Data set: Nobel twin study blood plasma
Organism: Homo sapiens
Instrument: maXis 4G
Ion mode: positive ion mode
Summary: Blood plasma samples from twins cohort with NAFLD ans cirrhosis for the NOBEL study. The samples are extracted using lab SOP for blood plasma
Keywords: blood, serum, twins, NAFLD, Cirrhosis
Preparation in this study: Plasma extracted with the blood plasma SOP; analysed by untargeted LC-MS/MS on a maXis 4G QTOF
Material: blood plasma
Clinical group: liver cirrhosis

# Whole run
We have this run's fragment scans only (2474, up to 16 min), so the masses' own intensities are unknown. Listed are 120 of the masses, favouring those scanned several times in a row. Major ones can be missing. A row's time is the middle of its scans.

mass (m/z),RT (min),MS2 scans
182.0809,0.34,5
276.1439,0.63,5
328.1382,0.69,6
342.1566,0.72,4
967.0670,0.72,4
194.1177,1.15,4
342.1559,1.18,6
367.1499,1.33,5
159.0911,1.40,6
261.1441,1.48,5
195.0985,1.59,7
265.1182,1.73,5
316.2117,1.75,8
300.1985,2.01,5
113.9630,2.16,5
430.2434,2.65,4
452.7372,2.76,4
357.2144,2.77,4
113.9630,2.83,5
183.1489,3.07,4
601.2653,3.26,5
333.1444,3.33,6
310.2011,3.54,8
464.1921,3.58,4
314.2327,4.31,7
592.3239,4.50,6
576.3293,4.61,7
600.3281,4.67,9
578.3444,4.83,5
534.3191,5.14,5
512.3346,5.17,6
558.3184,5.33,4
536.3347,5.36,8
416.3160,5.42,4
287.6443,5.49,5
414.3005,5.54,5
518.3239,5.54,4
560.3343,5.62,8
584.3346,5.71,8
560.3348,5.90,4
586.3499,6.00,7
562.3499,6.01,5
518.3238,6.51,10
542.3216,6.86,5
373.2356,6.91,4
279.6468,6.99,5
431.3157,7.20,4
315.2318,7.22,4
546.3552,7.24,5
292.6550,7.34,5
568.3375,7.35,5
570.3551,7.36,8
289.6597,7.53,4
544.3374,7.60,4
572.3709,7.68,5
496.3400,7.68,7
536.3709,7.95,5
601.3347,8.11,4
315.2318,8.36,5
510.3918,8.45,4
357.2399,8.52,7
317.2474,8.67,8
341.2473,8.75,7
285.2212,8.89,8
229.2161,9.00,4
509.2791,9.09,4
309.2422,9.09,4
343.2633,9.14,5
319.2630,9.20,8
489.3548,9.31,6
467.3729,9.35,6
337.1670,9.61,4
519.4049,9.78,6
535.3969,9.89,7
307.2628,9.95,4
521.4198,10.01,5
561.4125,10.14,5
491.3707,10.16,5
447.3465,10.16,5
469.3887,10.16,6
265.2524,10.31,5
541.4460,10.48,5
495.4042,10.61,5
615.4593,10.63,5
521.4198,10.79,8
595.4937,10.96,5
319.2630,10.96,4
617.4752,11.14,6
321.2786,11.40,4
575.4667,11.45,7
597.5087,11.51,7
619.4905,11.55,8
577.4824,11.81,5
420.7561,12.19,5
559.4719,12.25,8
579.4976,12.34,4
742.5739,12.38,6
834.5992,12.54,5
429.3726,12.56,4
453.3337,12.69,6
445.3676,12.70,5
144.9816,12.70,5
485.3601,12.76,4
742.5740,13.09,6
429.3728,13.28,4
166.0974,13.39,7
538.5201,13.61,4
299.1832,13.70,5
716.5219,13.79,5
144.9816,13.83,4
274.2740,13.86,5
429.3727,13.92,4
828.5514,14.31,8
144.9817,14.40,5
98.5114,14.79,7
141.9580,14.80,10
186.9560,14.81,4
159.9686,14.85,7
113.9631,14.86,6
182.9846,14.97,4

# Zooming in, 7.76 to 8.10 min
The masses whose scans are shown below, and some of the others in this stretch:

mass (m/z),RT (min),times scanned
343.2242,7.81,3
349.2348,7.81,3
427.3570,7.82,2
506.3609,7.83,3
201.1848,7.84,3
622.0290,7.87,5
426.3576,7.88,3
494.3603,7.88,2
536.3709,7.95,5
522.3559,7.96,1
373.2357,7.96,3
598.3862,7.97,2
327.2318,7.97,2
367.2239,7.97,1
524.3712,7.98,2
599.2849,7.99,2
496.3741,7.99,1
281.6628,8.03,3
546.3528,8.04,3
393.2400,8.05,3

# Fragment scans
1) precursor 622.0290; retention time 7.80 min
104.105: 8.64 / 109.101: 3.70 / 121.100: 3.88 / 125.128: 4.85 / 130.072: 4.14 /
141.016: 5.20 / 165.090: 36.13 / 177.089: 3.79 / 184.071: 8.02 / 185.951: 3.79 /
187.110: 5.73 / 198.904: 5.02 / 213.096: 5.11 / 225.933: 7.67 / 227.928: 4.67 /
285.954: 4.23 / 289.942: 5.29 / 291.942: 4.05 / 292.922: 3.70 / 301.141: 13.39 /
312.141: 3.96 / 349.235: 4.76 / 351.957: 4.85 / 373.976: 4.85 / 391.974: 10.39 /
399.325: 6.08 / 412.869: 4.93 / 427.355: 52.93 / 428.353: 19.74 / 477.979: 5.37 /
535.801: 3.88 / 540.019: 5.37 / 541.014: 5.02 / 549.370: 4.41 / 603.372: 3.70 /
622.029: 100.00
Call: By mass alone: 121.100 C9H13+, 109.101 C8H13+. No confident formula. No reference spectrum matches.

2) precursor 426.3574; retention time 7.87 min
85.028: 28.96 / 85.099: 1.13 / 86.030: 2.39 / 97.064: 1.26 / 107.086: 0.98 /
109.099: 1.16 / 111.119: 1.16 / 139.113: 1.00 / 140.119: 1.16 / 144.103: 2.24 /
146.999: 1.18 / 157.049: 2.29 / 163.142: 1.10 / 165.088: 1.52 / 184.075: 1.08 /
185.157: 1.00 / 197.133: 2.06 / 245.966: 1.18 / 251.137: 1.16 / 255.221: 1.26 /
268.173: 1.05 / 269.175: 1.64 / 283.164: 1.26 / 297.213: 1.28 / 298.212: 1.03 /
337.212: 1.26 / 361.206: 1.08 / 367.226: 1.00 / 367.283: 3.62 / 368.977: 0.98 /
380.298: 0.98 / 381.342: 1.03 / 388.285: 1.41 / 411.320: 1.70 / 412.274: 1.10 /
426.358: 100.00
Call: Ion formula C25H48NO4+; adduct and structure open. Estimated probability 0.99.
Annotated peaks: 85.028 C4H5O2+; 97.064 C6H9O+; 157.049 C7H9O4+; 197.133 C15H17+; 269.175 C15H25O4+; 367.283 C22H39O4+ loss of C3H9N; 426.358 C25H48NO4+ (precursor)

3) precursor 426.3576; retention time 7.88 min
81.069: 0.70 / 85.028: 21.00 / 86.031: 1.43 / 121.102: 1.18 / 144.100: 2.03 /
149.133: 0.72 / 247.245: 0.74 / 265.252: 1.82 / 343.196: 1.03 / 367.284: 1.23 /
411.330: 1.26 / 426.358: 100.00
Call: Lipid: CAR 18:1 (C25H47NO4, [M+H]+).
Annotated peaks: 85.028 C4H5O2+; 121.102 C9H13+; 265.252 C18H33O+; 367.284 C22H39O4+ loss of C3H9N; 426.358 C25H48NO4+ (precursor)

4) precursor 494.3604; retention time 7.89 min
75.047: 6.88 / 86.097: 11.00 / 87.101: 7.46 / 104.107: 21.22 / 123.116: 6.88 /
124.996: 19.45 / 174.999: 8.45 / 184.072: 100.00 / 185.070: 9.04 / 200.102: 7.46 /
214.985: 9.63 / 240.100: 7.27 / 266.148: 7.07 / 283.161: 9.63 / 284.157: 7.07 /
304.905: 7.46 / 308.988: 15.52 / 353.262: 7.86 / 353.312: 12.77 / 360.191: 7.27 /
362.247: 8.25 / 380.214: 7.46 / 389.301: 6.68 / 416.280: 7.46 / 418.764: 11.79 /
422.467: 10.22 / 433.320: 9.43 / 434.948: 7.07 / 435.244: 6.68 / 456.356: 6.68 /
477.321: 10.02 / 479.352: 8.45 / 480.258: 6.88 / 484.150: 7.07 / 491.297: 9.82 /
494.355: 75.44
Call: By mass alone: 123.116 C9H15+, 104.107 C5H14NO+, 86.097 C5H12N+. Often a marker: 104.107 (choline); isomers are possible. No confident formula. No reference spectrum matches.

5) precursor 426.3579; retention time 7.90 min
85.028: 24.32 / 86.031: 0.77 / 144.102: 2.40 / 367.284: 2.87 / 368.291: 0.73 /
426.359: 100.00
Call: C25H47NO4, seen as [M+H]+: CAR 18:1.
Annotated peaks: 85.028 C4H5O2+; 144.102 C7H14NO2+; 367.284 C22H39O4+ loss of C3H9N; 426.359 C25H48NO4+ (precursor)

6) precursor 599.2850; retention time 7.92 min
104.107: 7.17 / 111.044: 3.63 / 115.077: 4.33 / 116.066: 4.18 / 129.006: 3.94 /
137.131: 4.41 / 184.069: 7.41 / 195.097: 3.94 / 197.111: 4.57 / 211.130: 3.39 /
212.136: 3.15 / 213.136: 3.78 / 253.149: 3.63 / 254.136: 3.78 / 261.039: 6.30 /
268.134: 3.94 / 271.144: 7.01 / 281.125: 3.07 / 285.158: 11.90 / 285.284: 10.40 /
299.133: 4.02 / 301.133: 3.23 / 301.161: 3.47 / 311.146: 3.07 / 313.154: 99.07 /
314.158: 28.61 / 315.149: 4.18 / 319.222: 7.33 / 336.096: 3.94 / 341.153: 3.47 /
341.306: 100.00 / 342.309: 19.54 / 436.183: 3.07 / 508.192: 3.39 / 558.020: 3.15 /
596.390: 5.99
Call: Likely formula C34H38N4O6 ([M+H]+, ion C34H39N4O6+).

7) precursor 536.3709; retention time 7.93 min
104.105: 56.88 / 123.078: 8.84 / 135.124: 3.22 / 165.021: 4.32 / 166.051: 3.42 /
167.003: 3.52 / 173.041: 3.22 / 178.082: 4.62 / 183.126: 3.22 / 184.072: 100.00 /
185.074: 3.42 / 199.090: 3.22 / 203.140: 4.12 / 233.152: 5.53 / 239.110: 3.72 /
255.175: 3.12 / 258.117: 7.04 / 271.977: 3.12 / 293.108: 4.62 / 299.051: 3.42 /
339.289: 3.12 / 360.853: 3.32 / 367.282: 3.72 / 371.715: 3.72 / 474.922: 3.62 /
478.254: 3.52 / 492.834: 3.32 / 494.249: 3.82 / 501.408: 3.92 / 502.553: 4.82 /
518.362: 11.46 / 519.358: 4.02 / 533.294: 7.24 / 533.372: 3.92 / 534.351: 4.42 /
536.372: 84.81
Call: Lipid: LPC 19:1 (C27H54NO7P, [M+H]+).
Annotated peaks: 184.072 C5H15NO4P+; 233.152 C15H21O2+; 536.372 C27H55NO7P+ (precursor)

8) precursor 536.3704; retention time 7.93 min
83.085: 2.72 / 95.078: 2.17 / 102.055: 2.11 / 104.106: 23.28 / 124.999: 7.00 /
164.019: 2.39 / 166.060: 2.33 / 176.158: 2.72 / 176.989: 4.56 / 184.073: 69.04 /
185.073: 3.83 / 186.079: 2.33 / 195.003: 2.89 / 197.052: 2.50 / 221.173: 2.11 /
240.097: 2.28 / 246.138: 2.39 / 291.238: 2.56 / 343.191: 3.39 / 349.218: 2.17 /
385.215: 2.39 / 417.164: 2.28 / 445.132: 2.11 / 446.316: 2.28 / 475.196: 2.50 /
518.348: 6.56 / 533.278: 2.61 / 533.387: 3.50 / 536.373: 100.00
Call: lysophosphatidylcholine; LPC 19:1; C27H54NO7P; [M+H]+.
Annotated peaks: 104.106 C5H14NO+; 124.999 C2H6O4P+; 184.073 C5H15NO4P+; 536.373 C27H55NO7P+ (precursor)

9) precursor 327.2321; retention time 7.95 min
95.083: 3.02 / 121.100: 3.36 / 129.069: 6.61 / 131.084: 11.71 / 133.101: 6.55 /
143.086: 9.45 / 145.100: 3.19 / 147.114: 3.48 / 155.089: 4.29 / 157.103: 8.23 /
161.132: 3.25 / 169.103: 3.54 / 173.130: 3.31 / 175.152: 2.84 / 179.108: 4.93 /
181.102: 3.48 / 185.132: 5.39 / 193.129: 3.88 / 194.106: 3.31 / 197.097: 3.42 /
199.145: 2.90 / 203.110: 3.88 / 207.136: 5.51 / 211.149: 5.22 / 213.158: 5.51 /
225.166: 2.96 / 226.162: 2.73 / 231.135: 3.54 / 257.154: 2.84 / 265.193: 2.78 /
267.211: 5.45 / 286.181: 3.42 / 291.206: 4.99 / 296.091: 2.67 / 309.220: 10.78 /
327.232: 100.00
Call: Ion formula probably C22H31O2+.

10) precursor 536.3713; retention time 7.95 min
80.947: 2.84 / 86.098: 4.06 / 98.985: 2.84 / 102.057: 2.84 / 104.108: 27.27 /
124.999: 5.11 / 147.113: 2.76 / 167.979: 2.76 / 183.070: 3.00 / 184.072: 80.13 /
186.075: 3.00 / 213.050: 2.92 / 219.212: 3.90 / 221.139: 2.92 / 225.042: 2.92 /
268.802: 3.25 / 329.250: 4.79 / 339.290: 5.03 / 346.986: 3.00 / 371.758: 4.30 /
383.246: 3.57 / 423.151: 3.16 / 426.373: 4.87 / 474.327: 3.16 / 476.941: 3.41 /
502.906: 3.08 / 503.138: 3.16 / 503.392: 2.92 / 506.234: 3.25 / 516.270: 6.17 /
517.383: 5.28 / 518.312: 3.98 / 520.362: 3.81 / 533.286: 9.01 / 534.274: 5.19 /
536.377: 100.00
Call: LPC 19:1, C27H54NO7P, [M+H]+; lysophosphatidylcholine by its class-specific fragments.
Annotated peaks: 124.999 C2H6O4P+; 184.072 C5H15NO4P+

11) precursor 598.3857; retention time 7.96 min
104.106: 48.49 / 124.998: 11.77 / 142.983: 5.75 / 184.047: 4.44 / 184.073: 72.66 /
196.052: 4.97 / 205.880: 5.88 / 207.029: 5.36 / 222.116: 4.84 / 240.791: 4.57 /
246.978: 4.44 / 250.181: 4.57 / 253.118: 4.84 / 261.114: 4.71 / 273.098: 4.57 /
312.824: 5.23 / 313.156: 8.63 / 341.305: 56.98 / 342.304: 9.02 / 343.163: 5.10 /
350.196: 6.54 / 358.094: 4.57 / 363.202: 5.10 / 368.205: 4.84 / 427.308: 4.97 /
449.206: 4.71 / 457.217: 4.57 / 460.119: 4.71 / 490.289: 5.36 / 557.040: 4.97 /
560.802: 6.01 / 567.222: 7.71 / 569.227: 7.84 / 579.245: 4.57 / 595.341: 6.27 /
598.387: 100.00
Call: Level 3: LPC 24:5 | C32H56NO7P | [M+H]+. The chain is known only by its carbons and double bonds.
Annotated peaks: 184.073 C5H15NO4P+; 313.156 C16H26O4P+; 341.305 C21H41O3+; 598.387 C32H57NO7P+ (precursor)

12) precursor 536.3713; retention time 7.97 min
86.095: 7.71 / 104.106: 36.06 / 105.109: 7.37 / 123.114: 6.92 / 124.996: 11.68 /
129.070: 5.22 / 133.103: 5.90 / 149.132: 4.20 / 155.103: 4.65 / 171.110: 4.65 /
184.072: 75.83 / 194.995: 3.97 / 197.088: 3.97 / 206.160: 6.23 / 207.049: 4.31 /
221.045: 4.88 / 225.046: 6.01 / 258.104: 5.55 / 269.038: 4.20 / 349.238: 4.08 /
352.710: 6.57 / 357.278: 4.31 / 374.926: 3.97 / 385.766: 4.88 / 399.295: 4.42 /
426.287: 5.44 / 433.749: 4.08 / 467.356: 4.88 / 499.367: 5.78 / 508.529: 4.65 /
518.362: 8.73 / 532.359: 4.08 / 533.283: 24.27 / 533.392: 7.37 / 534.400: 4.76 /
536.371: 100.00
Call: lysophosphatidylcholine; LPC 19:1; C27H54NO7P; [M+H]+.
Annotated peaks: 104.106 C5H14NO+; 129.070 C10H9+; 149.132 C11H17+; 184.072 C5H15NO4P+; 357.278 C24H37O2+; 536.371 C27H55NO7P+ (precursor)

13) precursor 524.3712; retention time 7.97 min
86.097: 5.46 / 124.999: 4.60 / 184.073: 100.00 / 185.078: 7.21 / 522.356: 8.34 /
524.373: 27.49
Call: Lipid: LPC 18:0 (C26H54NO7P, [M+H]+).
Annotated peaks: 86.097 C5H12N+; 124.999 C2H6O4P+; 184.073 C5H15NO4P+; 524.373 C26H55NO7P+ (precursor)

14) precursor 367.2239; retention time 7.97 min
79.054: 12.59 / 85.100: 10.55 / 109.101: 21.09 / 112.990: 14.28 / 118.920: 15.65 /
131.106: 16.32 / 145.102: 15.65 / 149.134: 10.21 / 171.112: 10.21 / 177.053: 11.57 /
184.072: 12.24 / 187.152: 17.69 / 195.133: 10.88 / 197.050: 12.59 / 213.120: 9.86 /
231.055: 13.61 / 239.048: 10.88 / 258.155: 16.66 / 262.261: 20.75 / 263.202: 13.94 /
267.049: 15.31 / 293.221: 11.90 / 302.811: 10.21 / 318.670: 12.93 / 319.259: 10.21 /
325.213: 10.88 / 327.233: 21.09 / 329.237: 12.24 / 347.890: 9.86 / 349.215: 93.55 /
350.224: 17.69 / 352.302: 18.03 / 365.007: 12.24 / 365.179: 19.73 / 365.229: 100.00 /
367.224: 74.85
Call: Ion formula probably C22H32NaO3+.

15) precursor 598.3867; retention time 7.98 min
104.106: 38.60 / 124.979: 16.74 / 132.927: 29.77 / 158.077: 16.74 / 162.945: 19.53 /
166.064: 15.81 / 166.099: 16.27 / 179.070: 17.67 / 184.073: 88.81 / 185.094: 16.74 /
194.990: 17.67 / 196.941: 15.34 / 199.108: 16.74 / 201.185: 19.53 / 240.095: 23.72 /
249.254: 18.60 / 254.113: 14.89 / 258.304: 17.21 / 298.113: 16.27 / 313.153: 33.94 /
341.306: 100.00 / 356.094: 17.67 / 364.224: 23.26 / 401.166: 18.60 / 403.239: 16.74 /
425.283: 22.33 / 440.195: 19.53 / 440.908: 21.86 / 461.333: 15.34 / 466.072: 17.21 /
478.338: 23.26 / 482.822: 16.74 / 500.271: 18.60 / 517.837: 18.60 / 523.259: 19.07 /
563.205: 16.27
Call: Fragments are those of a lysophosphatidylcholine. Mass fits LPC 24:5, C32H56NO7P, as [M+H]+.
Annotated peaks: 104.106 C5H14NO+; 166.064 C12H8N+; 179.070 C10H11O3+; 184.073 C5H15NO4P+; 185.094 C6H18O4P+; 199.108 C7H20O4P+; 341.306 C24H39N+•; 364.224 C17H35NO5P+; 440.195 C22H33O7P+•

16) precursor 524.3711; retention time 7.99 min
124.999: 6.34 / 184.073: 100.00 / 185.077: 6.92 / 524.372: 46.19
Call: Ion formula C26H55NO7P+; adduct and structure open. Estimated probability 1.00.
Annotated peaks: 124.999 C2H6O4P+; 184.073 C5H15NO4P+; 524.372 C26H55NO7P+ (precursor)

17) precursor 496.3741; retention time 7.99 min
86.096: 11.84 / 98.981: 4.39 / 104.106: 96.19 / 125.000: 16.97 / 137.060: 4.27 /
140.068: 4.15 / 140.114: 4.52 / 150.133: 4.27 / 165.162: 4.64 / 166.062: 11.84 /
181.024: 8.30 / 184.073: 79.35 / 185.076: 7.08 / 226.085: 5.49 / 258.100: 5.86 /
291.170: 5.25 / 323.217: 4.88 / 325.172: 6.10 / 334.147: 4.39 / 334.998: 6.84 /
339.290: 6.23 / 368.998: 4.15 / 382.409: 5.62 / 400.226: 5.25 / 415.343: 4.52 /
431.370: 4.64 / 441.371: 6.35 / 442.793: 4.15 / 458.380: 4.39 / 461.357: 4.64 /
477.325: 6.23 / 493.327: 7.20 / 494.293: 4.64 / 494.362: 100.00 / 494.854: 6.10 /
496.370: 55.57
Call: By mass alone: 104.106 C5H14NO+, 86.096 C5H12N+. Often a marker: 104.106 (choline); isomers are possible. No confident formula. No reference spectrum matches.

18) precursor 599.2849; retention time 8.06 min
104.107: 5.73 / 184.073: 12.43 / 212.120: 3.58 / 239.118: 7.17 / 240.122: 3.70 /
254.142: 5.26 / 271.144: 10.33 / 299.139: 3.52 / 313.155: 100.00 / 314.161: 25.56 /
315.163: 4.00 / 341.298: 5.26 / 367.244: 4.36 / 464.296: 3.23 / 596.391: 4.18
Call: Likely formula C34H38N4O6 ([M+H]+, ion C34H39N4O6+). Estimated probability 0.87.
Structure candidates for C34H38N4O6 [M+H]+, most likely first: C=CC1=C(C)C(=Cc2[nH]c(Cc3[nH]c(C=C4NC(=O)C(C)=C4C=C)c(C)c3CCC(=O)O)c(CCC(=O)OC)c2C)NC1=O: 0.21; C=CC1=C(C)C(=Cc2[nH]c(Cc3[nH]c(C=C4NC(=O)C(C)=C4C=C)c(C)c3CCC(=O)OC)c(CCC(=O)O)c2C)NC1=O: 0.07; C=CC1=C(C)C(=O)NC1=Cc1[nH]c(Cc2[nH]c(C=C3NC(=O)C(C)=C3C=C)c(C)c2CCC(=O)OC)c(CCC(=O)O)c1C: 0.07; COc1cc(-c2ccc(N(C)CCN(C)c3ccc(-c4cc(OC)c(C(C)=O)c(OC)c4)nc3)cn2)cc(OC)c1C(C)=O: 0.06; C=CC1=C(C)C(=Cc2[nH]c(Cc3[nH]c(C=C4NC(=O)C(C=C)=C4C)c(C)c3CCC(=O)OC)c(CCC(=O)O)c2C)NC1=O: 0.04; none of these: 0.55
Annotated peaks: 104.107 C5H14NO+; 271.144 C16H19N2O2+; 313.155 C21H19N3+•

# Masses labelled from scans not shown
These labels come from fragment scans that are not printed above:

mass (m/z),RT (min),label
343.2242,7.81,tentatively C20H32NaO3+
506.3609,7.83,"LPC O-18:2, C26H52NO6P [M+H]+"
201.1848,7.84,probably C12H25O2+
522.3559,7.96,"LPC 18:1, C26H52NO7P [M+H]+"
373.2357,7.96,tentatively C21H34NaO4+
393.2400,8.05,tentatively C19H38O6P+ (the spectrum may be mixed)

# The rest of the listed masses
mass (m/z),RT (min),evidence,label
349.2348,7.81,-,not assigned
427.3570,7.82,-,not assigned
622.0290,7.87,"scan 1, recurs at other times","not assigned (perhaps background, or a peak's tail)"
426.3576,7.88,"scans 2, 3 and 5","CAR 18:1, C25H47NO4 [M+H]+"
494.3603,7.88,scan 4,not assigned
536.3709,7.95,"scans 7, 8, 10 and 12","LPC 19:1, C27H54NO7P [M+H]+"
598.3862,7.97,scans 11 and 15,"LPC 24:5, C32H56NO7P [M+H]+"
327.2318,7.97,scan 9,tentatively C22H31O2+
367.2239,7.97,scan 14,tentatively C22H32NaO3+
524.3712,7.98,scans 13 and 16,"LPC 18:0, C26H54NO7P [M+H]+"
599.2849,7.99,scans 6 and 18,probably C34H38N4O6 [M+H]+
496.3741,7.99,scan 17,not assigned
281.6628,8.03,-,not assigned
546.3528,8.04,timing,probably [M+Na]+ of the molecule that gives 524.3712 (LPC 18:0)

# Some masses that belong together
- At 7.98 min, 2 masses probably come from one molecule, LPC 18:0 (C26H54NO7P): 524.3712 [M+H]+ and 546.3528 [M+Na]+.